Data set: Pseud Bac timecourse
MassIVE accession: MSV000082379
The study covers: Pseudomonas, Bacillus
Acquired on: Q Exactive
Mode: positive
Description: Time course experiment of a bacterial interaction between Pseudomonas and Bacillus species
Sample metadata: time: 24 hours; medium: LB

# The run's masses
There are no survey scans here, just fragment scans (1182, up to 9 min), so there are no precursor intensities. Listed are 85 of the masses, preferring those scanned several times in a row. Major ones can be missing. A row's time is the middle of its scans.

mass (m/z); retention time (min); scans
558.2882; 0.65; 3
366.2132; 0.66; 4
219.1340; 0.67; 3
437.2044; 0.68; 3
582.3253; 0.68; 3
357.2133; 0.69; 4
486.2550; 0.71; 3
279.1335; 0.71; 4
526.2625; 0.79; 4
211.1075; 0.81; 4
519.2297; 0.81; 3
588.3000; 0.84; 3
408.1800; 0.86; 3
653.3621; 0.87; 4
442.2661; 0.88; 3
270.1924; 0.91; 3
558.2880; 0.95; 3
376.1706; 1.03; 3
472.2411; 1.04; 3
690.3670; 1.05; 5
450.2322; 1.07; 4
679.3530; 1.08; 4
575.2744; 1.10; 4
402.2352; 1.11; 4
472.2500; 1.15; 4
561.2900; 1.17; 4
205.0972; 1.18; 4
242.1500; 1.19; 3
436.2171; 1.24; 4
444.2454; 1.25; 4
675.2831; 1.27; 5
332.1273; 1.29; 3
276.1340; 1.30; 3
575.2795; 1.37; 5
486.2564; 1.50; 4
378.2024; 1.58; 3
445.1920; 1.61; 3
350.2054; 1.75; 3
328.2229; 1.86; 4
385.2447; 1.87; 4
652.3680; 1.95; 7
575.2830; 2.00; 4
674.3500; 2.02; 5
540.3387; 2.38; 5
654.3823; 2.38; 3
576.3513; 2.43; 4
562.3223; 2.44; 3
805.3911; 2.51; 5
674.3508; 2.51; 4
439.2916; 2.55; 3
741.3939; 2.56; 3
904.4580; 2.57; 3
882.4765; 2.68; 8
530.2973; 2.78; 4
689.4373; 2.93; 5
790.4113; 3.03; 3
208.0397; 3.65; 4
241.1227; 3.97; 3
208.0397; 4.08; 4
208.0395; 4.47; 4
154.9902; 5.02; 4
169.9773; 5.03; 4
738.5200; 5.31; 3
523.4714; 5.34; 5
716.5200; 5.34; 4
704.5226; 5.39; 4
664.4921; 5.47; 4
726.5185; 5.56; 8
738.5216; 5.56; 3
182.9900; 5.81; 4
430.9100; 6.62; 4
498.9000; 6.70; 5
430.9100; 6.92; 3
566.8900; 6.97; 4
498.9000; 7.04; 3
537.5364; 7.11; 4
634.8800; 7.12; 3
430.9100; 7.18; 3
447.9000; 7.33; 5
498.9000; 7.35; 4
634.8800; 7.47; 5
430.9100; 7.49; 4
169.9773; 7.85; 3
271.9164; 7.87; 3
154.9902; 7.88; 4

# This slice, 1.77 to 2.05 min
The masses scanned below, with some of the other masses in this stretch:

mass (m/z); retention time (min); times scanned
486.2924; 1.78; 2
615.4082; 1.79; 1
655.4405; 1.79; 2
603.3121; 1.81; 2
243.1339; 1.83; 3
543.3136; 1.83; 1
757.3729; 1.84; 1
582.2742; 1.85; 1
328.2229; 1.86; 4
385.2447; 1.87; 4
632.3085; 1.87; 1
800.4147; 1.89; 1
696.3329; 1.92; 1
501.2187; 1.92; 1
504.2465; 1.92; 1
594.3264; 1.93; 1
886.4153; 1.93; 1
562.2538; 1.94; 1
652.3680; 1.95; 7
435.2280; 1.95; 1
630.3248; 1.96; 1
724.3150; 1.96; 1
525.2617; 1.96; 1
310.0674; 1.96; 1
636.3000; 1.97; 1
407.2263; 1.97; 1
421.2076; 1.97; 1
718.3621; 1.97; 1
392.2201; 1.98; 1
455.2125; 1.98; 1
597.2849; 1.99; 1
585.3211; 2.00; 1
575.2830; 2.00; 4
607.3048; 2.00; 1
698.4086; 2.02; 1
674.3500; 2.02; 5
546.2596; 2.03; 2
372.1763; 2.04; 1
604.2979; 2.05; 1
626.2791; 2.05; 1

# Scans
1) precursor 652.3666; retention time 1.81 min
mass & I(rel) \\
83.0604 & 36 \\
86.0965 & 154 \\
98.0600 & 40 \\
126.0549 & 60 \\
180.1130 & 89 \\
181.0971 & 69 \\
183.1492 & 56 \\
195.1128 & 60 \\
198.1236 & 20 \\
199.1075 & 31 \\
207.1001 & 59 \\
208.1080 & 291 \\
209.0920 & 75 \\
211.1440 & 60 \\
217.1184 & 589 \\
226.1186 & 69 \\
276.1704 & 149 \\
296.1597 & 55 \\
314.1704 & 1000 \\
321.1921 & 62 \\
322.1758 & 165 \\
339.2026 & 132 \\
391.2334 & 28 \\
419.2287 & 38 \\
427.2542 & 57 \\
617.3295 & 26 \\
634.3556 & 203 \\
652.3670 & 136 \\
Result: Ion C30H50N7O9+, likely [M+H]+ of C30H49N7O9; structure open.
Structure candidates for C30H49N7O9 [M+H]+, most likely first:
- 16% CC(C)CC(NC(=O)C1CCCN1C(=O)C(N)CCC(N)=O)C(=O)N1CCCC1C(=O)N1CCCC1C(=O)NC(C(=O)O)C(C)O (in silico)
- 84% something else
Peak assignments:
- 86.0965: C5H12N+
- 98.0600: C5H8NO+
- 126.0549: C6H8NO2+
- 180.1130: C9H14N3O+
- 181.0971: C9H13N2O2+
- 183.1492: C10H19N2O+
- 195.1128: C10H15N2O2+
- 208.1080: C10H14N3O2+
- 209.0920: C10H13N2O3+
- 211.1440: C11H19N2O2+
- 217.1184: C9H17N2O4+
- 226.1186: C10H16N3O3+
- 276.1704: C15H22N3O2+
- 296.1597: C14H22N3O4+
- 314.1704: C14H24N3O5+
- 322.1758: C16H24N3O4+
- 427.2542: C20H35N4O6+
- 634.3556: C30H48N7O8+
- 652.3670: precursor

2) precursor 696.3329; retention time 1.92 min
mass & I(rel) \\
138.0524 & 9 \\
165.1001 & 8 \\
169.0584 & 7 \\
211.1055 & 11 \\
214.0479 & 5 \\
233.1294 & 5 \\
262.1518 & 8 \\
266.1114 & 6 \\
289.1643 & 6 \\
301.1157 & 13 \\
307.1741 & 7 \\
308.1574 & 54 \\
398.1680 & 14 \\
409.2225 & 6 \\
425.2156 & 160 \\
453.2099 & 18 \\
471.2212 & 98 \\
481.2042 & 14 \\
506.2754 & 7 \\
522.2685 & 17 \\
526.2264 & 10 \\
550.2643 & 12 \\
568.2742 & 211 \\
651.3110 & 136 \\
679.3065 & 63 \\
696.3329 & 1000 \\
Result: Appears at about the same time as scan 1, and together they fit one molecule, C30H49N7O9, as [M+H]+ there and [M+2Na-H]+ here. Without that clue: Ion C32H47N7NaO9+, likely [M+Na]+ of C32H47N7O9; structure open.
Structure candidates for C32H47N7O9 [M+Na]+, most likely first:
- 43% CC(N)C(=O)NC(C(=O)N1CCCC1C(=O)NC(Cc1ccc(O)cc1)C(=O)N1CCCC1C(=O)NC(CCC(N)=O)C(=O)O)C(C)C
- 5% CC(=O)NCCCCC(N)C(=O)N1CCCC1C(=O)NC(Cc1ccc(O)cc1)C(=O)N1CCCC1C(=O)NC(CCC(N)=O)C(=O)O (in silico)
- 52% something else
Peak assignments:
- 211.1055: C8H16N2NaO3+
- 651.3110: C31H44N6NaO8+
- 679.3065: C32H44N6NaO9+
- 696.3329: precursor

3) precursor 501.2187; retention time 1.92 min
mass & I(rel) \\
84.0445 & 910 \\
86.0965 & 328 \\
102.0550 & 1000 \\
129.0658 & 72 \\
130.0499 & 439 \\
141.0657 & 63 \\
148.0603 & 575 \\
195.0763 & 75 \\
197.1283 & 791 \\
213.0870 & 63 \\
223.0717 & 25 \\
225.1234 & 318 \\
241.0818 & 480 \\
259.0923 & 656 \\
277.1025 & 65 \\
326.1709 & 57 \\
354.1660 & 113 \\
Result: Ion C21H33N4O10+, likely [M+H]+ of C21H32N4O10; structure open.
Structure candidates for C21H32N4O10 [M+H]+, most likely first:
- 13% CC(C)CC(NC(=O)C1CCC(=O)N1)C(=O)NC(CCC(=O)O)C(=O)NC(CCC(=O)O)C(=O)O (in silico)
- 5% CCC(C)C(NC(=O)C1CCC(=O)N1)C(=O)NC(CCC(=O)O)C(=O)NC(CCC(=O)O)C(=O)O (in silico)
- 82% something else
Peak assignments:
- 84.0445: C4H6NO+
- 86.0965: C5H12N+
- 102.0550: C4H8NO2+
- 129.0658: C5H9N2O2+
- 130.0499: C5H8NO3+
- 141.0657: C6H9N2O2+
- 148.0603: C5H10NO4+
- 195.0763: C9H11N2O3+
- 197.1283: C10H17N2O2+
- 213.0870: C9H13N2O4+
- 225.1234: C11H17N2O3+
- 241.0818: C10H13N2O5+
- 259.0923: C10H15N2O6+
- 277.1025: C10H17N2O7+
- 326.1709: C15H24N3O5+
- 354.1660: C16H24N3O6+

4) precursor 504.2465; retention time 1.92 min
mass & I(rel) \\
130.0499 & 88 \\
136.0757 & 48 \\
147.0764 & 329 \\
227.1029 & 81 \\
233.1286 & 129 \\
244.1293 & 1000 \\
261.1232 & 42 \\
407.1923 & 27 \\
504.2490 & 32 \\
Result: The ion is C24H34N5O7+. Likely class: Polypeptides.
Peak assignments:
- 130.0499: C5H8NO3+
- 136.0757: C8H10NO+
- 147.0764: C5H11N2O3+
- 227.1029: C10H15N2O4+
- 233.1286: C13H17N2O2+
- 244.1293: C10H18N3O4+
- 261.1232: C14H17N2O3+
- 504.2490: precursor

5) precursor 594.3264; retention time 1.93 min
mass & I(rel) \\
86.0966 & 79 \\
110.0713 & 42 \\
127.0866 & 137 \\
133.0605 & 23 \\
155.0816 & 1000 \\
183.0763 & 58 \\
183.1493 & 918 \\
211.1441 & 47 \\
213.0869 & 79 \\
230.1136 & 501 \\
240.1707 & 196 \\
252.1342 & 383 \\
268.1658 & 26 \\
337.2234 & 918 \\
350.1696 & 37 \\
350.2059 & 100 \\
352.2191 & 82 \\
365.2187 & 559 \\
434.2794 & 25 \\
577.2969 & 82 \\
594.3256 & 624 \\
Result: [M+H]+ of C27H43N7O8; a weak lead is CCC(C)C(NC(=O)C1CCCN1C(=O)CNC(=O)C1CCCN1)C(=O)N1CCCC1C(=O)NC(CC(N)=O)C(=O)O or something close to it.
Peak assignments:
- 86.0966: C5H12N+
- 110.0713: C5H8N3+
- 127.0866: C6H11N2O+
- 155.0816: C7H11N2O2+
- 183.0763: C8H11N2O3+
- 183.1493: C10H19N2O+
- 211.1441: C11H19N2O2+
- 213.0869: C9H13N2O4+
- 230.1136: C9H16N3O4+
- 240.1707: C12H22N3O2+
- 252.1342: C12H18N3O3+
- 352.2191: C13H30N5O6+
- 577.2969: C27H41N6O8+
- 594.3256: precursor

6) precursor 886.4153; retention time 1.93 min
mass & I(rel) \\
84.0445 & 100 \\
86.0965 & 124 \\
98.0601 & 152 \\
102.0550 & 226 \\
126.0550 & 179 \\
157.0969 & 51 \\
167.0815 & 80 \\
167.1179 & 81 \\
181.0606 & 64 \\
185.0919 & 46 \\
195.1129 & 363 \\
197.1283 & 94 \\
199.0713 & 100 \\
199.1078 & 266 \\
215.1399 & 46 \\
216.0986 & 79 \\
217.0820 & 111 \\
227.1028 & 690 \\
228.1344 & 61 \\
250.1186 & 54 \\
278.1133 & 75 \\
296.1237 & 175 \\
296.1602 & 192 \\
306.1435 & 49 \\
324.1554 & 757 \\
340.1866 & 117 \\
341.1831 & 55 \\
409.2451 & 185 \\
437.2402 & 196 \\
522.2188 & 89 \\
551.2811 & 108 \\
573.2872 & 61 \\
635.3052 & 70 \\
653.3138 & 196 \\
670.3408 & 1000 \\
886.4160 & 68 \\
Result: Fragments with one fitting formula: 167.1179 C9H15N2O+, 167.0815 C8H11N2O2+, 126.0550 C6H8NO2+, 102.0550 C4H8NO2+, 98.0601 C5H8NO+, 86.0965 C5H12N+, 84.0445 C4H6NO+.

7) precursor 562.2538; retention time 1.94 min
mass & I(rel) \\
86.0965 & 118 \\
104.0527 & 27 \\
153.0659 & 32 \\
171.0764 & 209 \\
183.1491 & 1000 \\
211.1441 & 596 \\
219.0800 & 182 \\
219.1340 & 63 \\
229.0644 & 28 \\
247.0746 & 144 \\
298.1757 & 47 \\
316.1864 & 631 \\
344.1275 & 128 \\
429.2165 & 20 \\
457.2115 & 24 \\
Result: Ion C23H40N5O9S+, likely [M+H]+ of C23H39N5O9S; structure open. Likely class: Polypeptides.
Structure candidates for C23H39N5O9S [M+H]+, most likely first:
- 11% CCC(C)C(NC(=O)C1CCCN1C(=O)C(CCSC)NC(=O)C(N)CC(=O)O)C(=O)NC(CO)C(=O)O (in silico)
- 6% CSCCC(NC(=O)C(N)CC(=O)O)C(=O)N1CCCC1C(=O)NC(CC(C)C)C(=O)NC(CO)C(=O)O (in silico)
- 83% something else
Peak assignments:
- 86.0965: C5H12N+
- 171.0764: C7H11N2O3+
- 183.1491: C10H19N2O+
- 211.1441: C11H19N2O2+
- 219.1340: C9H19N2O4+
- 298.1757: C14H24N3O4+
- 316.1864: C14H26N3O5+
- 344.1275: C14H22N3O5S+

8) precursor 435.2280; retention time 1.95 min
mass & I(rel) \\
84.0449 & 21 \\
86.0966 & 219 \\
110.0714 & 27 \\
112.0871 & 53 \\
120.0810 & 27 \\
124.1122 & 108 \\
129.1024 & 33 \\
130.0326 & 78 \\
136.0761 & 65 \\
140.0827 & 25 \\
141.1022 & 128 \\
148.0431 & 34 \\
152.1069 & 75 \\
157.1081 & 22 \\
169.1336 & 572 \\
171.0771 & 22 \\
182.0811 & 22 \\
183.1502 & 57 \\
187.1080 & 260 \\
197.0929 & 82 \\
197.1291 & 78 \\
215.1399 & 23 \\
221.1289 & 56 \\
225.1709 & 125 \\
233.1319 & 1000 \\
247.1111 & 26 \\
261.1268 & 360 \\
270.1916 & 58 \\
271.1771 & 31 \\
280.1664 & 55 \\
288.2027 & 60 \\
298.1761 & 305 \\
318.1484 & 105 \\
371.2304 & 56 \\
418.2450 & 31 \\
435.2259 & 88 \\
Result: Ion C18H35N4O6S+, likely [M+H]+ of C18H34N4O6S; structure open.
Peak assignments:
- 86.0966: C5H12N+
- 112.0871: C5H10N3+
- 124.1122: C8H14N+
- 130.0326: C5H8NOS+
- 136.0761: C8H10NO+
- 141.1022: C7H13N2O+
- 152.1069: C9H14NO+
- 169.1336: C9H17N2O+
- 187.1080: C8H15N2O3+
- 197.0929: C9H13N2O3+
- 197.1291: C10H17N2O2+
- 221.1289: C12H17N2O2+
- 225.1709: C11H21N4O+
- 261.1268: C11H21N2O3S+
- 280.1664: C14H22N3O3+
- 298.1761: C14H24N3O4+
- 318.1484: C13H24N3O4S+
- 371.2304: C17H31N4O5+
- 435.2259: precursor

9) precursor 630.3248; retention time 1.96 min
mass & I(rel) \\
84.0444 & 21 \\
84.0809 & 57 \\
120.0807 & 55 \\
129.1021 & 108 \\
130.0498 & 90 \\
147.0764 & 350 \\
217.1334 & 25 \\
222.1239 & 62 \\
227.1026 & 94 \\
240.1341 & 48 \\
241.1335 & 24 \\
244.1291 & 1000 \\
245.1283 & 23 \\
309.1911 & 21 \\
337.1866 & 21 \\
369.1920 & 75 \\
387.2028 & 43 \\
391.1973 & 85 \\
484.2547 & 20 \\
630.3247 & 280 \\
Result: Ion C30H44N7O8+, likely [M+H]+ of C30H43N7O8; structure open.
Structure candidates for C30H43N7O8 [M+H]+, most likely first:
- 23% NCCCCC(NC(=O)C1CCC(=O)N1)C(=O)NC(Cc1ccccc1)C(=O)N1CCCC1C(=O)NC(CCC(N)=O)C(=O)O (in silico)
- 77% something else
Peak assignments:
- 84.0809: C5H10N+
- 120.0807: C8H10N+
- 129.1021: C6H13N2O+
- 130.0498: C5H8NO3+
- 147.0764: C5H11N2O3+
- 222.1239: C11H16N3O2+
- 227.1026: C10H15N2O4+
- 240.1341: C11H18N3O3+
- 244.1291: C10H18N3O4+
- 391.1973: C19H27N4O5+
- 630.3247: precursor

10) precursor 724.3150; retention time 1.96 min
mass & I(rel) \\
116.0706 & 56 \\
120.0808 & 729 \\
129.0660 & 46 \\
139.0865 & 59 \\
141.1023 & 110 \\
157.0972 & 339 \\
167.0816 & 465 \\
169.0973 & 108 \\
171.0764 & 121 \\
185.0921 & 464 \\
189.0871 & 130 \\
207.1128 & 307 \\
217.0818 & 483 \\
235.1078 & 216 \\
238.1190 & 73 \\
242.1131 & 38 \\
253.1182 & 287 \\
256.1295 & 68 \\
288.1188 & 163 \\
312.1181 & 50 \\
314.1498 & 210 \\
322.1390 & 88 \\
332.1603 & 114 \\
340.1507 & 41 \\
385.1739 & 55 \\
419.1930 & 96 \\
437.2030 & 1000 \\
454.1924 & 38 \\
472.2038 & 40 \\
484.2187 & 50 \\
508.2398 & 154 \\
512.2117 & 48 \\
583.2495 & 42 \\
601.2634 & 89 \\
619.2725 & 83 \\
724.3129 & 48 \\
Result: Ion C31H46N7O13+, likely [M+H]+ of C31H45N7O13; structure open.
Peak assignments:
- 116.0706: C5H10NO2+
- 120.0808: C8H10N+
- 129.0660: C5H9N2O2+
- 139.0865: C7H11N2O+
- 141.1023: C7H13N2O+
- 157.0972: C7H13N2O2+
- 167.0816: C8H11N2O2+
- 169.0973: C8H13N2O2+
- 171.0764: C7H11N2O3+
- 185.0921: C8H13N2O3+
- 189.0871: C7H13N2O4+
- 207.1128: C11H15N2O2+
- 217.0818: C8H13N2O5+
- 235.1078: C12H15N2O3+
- 238.1190: C11H16N3O3+
- 253.1182: C12H17N2O4+
- 288.1188: C11H18N3O6+
- 312.1181: C13H18N3O6+
- 314.1498: C17H20N3O3+
- 322.1390: C15H20N3O5+
- 332.1603: C17H22N3O4+
- 601.2634: C28H37N6O9+
- 619.2725: C28H39N6O10+
- 724.3129: precursor

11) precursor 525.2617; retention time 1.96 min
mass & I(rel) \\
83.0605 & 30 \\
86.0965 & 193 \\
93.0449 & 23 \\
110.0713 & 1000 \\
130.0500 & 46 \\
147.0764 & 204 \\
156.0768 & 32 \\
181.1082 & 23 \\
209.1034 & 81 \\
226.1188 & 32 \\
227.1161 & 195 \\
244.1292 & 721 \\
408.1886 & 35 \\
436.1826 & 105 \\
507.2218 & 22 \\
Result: Fragments with one fitting formula: 147.0764 C5H11N2O3+, 110.0713 C5H8N3+, 86.0965 C5H12N+.

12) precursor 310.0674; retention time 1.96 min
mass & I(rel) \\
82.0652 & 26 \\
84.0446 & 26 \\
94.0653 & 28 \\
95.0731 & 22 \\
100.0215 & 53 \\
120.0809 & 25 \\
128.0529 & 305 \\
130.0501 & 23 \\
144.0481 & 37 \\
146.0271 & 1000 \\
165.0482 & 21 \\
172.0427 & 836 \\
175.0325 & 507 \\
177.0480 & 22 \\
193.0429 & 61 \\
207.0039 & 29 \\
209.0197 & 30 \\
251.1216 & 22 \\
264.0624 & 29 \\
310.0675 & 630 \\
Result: Candidate ion formulas, none certain: C13H16N3O2S2+, score 0.51. If right, neutral C13H15N3O2S2, [M+H]+. Assuming C13H16N3O2S2+: peaks explained: 193.0429 C9H9N2OS+, 175.0325 C9H7N2S+, 172.0427 C7H10NO2S+, 146.0271 C5H8NO2S+, 128.0529 C6H10NS+, 100.0215 C4H6NS+.

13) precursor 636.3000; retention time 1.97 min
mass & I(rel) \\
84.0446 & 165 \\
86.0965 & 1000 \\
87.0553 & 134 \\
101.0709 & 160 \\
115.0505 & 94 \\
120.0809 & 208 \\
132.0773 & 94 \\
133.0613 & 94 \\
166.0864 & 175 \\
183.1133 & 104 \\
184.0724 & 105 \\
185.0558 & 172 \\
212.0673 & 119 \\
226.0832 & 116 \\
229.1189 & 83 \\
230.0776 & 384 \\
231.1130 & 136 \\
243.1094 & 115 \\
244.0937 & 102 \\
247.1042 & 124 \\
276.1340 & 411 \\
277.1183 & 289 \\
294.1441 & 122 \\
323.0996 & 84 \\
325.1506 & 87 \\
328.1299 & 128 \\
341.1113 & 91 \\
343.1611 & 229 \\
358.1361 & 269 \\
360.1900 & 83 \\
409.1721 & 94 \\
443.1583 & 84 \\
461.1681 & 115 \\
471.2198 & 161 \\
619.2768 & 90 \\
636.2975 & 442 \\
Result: Ion C28H42N7O10+, likely [M+H]+ of C28H41N7O10; structure open. Likely class: Carboxylic acids and derivatives.
Structure candidates for C28H41N7O10 [M+H]+, most likely first:
- 13% CCC(C)C(N)C(=O)NC(CC(N)=O)C(=O)NC(CC(=O)O)C(=O)NC(CCC(N)=O)C(=O)NC(Cc1ccccc1)C(=O)O (in silico)
- 87% something else
Peak assignments:
- 84.0446: C4H6NO+
- 86.0965: C5H12N+
- 87.0553: C3H7N2O+
- 101.0709: C4H9N2O+
- 115.0505: C4H7N2O2+
- 120.0809: C8H10N+
- 132.0773: C4H10N3O2+
- 133.0613: C4H9N2O3+
- 166.0864: C9H12NO2+
- 183.1133: C9H15N2O2+
- 185.0558: C7H9N2O4+
- 231.1130: C13H15N2O2+
- 243.1094: C9H15N4O4+
- 247.1042: C8H15N4O5+
- 276.1340: C14H18N3O3+
- 277.1183: C14H17N2O4+
- 294.1441: C14H20N3O4+
- 323.0996: C13H15N4O6+
- 358.1361: C13H20N5O7+
- 409.1721: C18H25N4O7+
- 471.2198: C19H31N6O8+
- 636.2975: precursor

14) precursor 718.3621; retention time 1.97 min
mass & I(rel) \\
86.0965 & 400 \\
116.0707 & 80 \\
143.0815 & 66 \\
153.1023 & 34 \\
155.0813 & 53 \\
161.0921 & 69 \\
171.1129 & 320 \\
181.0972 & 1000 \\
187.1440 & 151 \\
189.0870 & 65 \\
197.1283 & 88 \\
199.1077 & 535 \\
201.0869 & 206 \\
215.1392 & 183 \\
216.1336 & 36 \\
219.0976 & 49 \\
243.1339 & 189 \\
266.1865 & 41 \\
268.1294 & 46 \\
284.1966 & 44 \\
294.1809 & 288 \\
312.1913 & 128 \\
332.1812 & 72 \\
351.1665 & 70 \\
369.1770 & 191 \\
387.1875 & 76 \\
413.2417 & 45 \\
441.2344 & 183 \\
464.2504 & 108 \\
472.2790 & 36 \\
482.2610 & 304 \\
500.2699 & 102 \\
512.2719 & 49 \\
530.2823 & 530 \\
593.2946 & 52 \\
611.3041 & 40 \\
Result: Ion C30H52N7O13+, likely [M+H]+ of C30H51N7O13; structure open.
Peak assignments:
- 86.0965: C5H12N+
- 116.0707: C5H10NO2+
- 143.0815: C6H11N2O2+
- 155.0813: C7H11N2O2+
- 161.0921: C6H13N2O3+
- 171.1129: C8H15N2O2+
- 181.0972: C9H13N2O2+
- 187.1440: C9H19N2O2+
- 189.0870: C7H13N2O4+
- 197.1283: C10H17N2O2+
- 199.1077: C9H15N2O3+
- 201.0869: C8H13N2O4+
- 215.1392: C10H19N2O3+
- 219.0976: C8H15N2O5+
- 243.1339: C11H19N2O4+
- 266.1865: C14H24N3O2+
- 284.1966: C14H26N3O3+
- 294.1809: C15H24N3O3+
- 312.1913: C15H26N3O4+
- 332.1812: C14H26N3O6+
- 593.2946: C27H41N6O9+

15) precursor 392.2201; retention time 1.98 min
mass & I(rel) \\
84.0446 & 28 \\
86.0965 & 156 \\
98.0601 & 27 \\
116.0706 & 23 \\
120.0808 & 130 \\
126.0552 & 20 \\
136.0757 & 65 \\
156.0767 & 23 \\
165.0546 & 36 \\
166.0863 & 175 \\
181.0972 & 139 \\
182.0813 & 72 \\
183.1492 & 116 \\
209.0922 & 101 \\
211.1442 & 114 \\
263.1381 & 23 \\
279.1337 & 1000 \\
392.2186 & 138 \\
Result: Ion C20H30N3O5+, likely [M+H]+ of C20H29N3O5; structure open.
Peak assignments:
- 86.0965: C5H12N+
- 120.0808: C8H10N+
- 136.0757: C8H10NO+
- 166.0863: C9H12NO2+
- 181.0972: C9H13N2O2+
- 182.0813: C9H12NO3+
- 183.1492: C10H19N2O+
- 209.0922: C10H13N2O3+
- 211.1442: C11H19N2O2+
- 279.1337: C14H19N2O4+
- 392.2186: precursor

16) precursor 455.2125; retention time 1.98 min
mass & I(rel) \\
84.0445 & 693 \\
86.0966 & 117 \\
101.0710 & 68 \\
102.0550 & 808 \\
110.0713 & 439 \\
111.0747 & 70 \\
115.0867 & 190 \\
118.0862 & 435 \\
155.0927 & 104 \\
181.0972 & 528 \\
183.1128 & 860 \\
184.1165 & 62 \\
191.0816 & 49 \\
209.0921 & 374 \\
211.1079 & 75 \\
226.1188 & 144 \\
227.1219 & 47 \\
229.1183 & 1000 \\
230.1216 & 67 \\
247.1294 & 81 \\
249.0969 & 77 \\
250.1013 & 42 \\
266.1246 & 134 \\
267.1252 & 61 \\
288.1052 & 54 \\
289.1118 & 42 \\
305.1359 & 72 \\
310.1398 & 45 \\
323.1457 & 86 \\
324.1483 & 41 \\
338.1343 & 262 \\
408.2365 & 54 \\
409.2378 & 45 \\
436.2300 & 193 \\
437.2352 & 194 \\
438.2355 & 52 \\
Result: Ion C20H31N4O8+, likely [M+H-H2O]+ of C20H32N4O9; structure open. A better scan would help confirm this.
Structure candidates for C20H32N4O9 [M+H-H2O]+, most likely first:
- 13% CC(C)C(NC(=O)C(CCC(=O)O)NC(=O)C1CCCN1C(=O)C(N)CCC(=O)O)C(=O)O (in silico)
- 87% something else
Peak assignments:
- 84.0445: C4H6NO+
- 86.0966: C5H12N+
- 101.0710: C4H9N2O+
- 102.0550: C4H8NO2+
- 110.0713: C5H8N3+
- 115.0867: C5H11N2O+
- 118.0862: C5H12NO2+
- 155.0927: C6H11N4O+
- 181.0972: C9H13N2O2+
- 183.1128: C9H15N2O2+
- 191.0816: C10H11N2O2+
- 209.0921: C10H13N2O3+
- 211.1079: C10H15N2O3+
- 226.1188: C10H16N3O3+
- 229.1183: C10H17N2O4+
- 247.1294: C10H19N2O5+
- 249.0969: C10H17O7+
- 266.1246: C10H20NO7+
- 310.1398: C14H20N3O5+
- 323.1457: C12H23N2O8+
- 338.1343: C15H20N3O6+

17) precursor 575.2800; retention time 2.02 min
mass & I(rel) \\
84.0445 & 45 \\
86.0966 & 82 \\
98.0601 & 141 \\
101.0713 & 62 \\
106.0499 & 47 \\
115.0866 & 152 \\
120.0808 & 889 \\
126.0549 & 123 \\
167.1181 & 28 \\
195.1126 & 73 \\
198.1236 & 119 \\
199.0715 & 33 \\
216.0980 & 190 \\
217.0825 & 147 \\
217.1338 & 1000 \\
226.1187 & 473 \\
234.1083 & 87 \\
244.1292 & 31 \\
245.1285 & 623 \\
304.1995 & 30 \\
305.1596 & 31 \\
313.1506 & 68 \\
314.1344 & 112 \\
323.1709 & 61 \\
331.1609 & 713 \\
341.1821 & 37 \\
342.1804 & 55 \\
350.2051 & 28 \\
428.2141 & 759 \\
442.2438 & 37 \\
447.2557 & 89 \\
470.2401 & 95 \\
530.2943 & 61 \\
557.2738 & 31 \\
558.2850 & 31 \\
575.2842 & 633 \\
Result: [M+H]+ of C27H38N6O8; probably NC(=O)CCC(NC(=O)C1CCCN1C(=O)C1CCCN1C(=O)C(N)Cc1ccccc1)C(=O)NC(CO)C(=O)O or a near isomer.
Peak assignments:
- 84.0445: C4H6NO+
- 86.0966: C5H12N+
- 98.0601: C5H8NO+
- 101.0713: C4H9N2O+
- 106.0499: C3H8NO3+
- 115.0866: C5H11N2O+
- 120.0808: C8H10N+
- 126.0549: C6H8NO2+
- 195.1126: C10H15N2O2+
- 198.1236: C9H16N3O2+
- 216.0980: C8H14N3O4+
- 217.1338: C13H17N2O+
- 226.1187: C10H16N3O3+
- 234.1083: C8H16N3O5+
- 245.1285: C14H17N2O2+
- 313.1506: C13H21N4O5+
- 314.1344: C13H20N3O6+
- 331.1609: C13H23N4O6+
- 342.1804: C19H24N3O3+
- 428.2141: C18H30N5O7+
- 470.2401: C24H32N5O5+
- 575.2842: precursor

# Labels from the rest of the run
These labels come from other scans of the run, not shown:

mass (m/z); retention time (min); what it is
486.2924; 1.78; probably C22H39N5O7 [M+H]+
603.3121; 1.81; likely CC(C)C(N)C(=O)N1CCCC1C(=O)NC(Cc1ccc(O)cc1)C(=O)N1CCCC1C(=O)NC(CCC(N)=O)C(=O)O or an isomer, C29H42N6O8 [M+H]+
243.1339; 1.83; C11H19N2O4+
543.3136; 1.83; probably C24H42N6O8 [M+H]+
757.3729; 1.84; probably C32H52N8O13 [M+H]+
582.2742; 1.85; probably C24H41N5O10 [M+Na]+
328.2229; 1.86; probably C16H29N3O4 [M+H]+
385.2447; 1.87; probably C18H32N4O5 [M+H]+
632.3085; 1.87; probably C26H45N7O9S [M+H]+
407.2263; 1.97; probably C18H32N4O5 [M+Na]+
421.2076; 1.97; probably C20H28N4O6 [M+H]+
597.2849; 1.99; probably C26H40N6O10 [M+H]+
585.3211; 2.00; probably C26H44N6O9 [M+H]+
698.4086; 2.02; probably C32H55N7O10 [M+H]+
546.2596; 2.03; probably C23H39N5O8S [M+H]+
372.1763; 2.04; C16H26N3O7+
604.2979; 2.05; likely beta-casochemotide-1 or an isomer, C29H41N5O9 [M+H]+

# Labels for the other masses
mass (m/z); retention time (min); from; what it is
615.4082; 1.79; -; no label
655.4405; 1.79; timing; probably [2M+H]+ of the molecule that gives 328.2229 (C16H29N3O4)
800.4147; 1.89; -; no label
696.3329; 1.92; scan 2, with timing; probably C32H47N7O9 [M+Na]+, though it may just be [M+2Na-H]+ of the molecule that gives 652.3680 (C30H49N7O9)
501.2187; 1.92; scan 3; probably C21H32N4O10 [M+H]+
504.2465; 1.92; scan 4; C24H34N5O7+
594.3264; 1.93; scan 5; tentatively CCC(C)C(NC(=O)C1CCCN1C(=O)CNC(=O)C1CCCN1)C(=O)N1CCCC1C(=O)NC(CC(N)=O)C(=O)O or an isomer, C27H43N7O8 [M+H]+
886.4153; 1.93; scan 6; no label
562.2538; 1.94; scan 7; probably C23H39N5O9S [M+H]+
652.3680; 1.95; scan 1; probably C30H49N7O9 [M+H]+
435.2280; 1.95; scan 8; probably C18H34N4O6S [M+H]+
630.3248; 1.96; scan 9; probably C30H43N7O8 [M+H]+
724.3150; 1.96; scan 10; probably C31H45N7O13 [M+H]+
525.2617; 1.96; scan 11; no label
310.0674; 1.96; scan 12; no label
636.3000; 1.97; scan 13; probably C28H41N7O10 [M+H]+
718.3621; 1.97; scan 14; probably C30H51N7O13 [M+H]+
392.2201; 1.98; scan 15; probably C20H29N3O5 [M+H]+
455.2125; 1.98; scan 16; probably C20H32N4O9 [M+H-H2O]+
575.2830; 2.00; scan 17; likely NC(=O)CCC(NC(=O)C1CCCN1C(=O)C1CCCN1C(=O)C(N)Cc1ccccc1)C(=O)NC(CO)C(=O)O or an isomer, C27H38N6O8 [M+H]+
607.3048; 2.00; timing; probably [M+Na]+ of the molecule that gives 585.3211 (C26H44N6O9)
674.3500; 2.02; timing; probably [M+Na]+ of the molecule that gives 652.3680 (C30H49N7O9)
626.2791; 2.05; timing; probably [M+Na]+ of the molecule that gives 604.2979 (likely beta-casochemotide-1 or an isomer)

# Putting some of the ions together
- At 1.86 min, 2 masses probably come from one molecule, C16H29N3O4: 328.2229 [M+H]+ and 655.4405 [2M+H]+.
- At 1.95 min, 2 masses probably come from one molecule, C30H49N7O9: 652.3680 [M+H]+ and 674.3500 [M+Na]+.
- At 2.00 min, 2 masses probably come from one molecule, C26H44N6O9: 585.3211 [M+H]+ and 607.3048 [M+Na]+.
- At 2.05 min, 2 masses probably come from one molecule, likely beta-casochemotide-1 or an isomer (C29H41N5O9): 604.2979 [M+H]+ and 626.2791 [M+Na]+.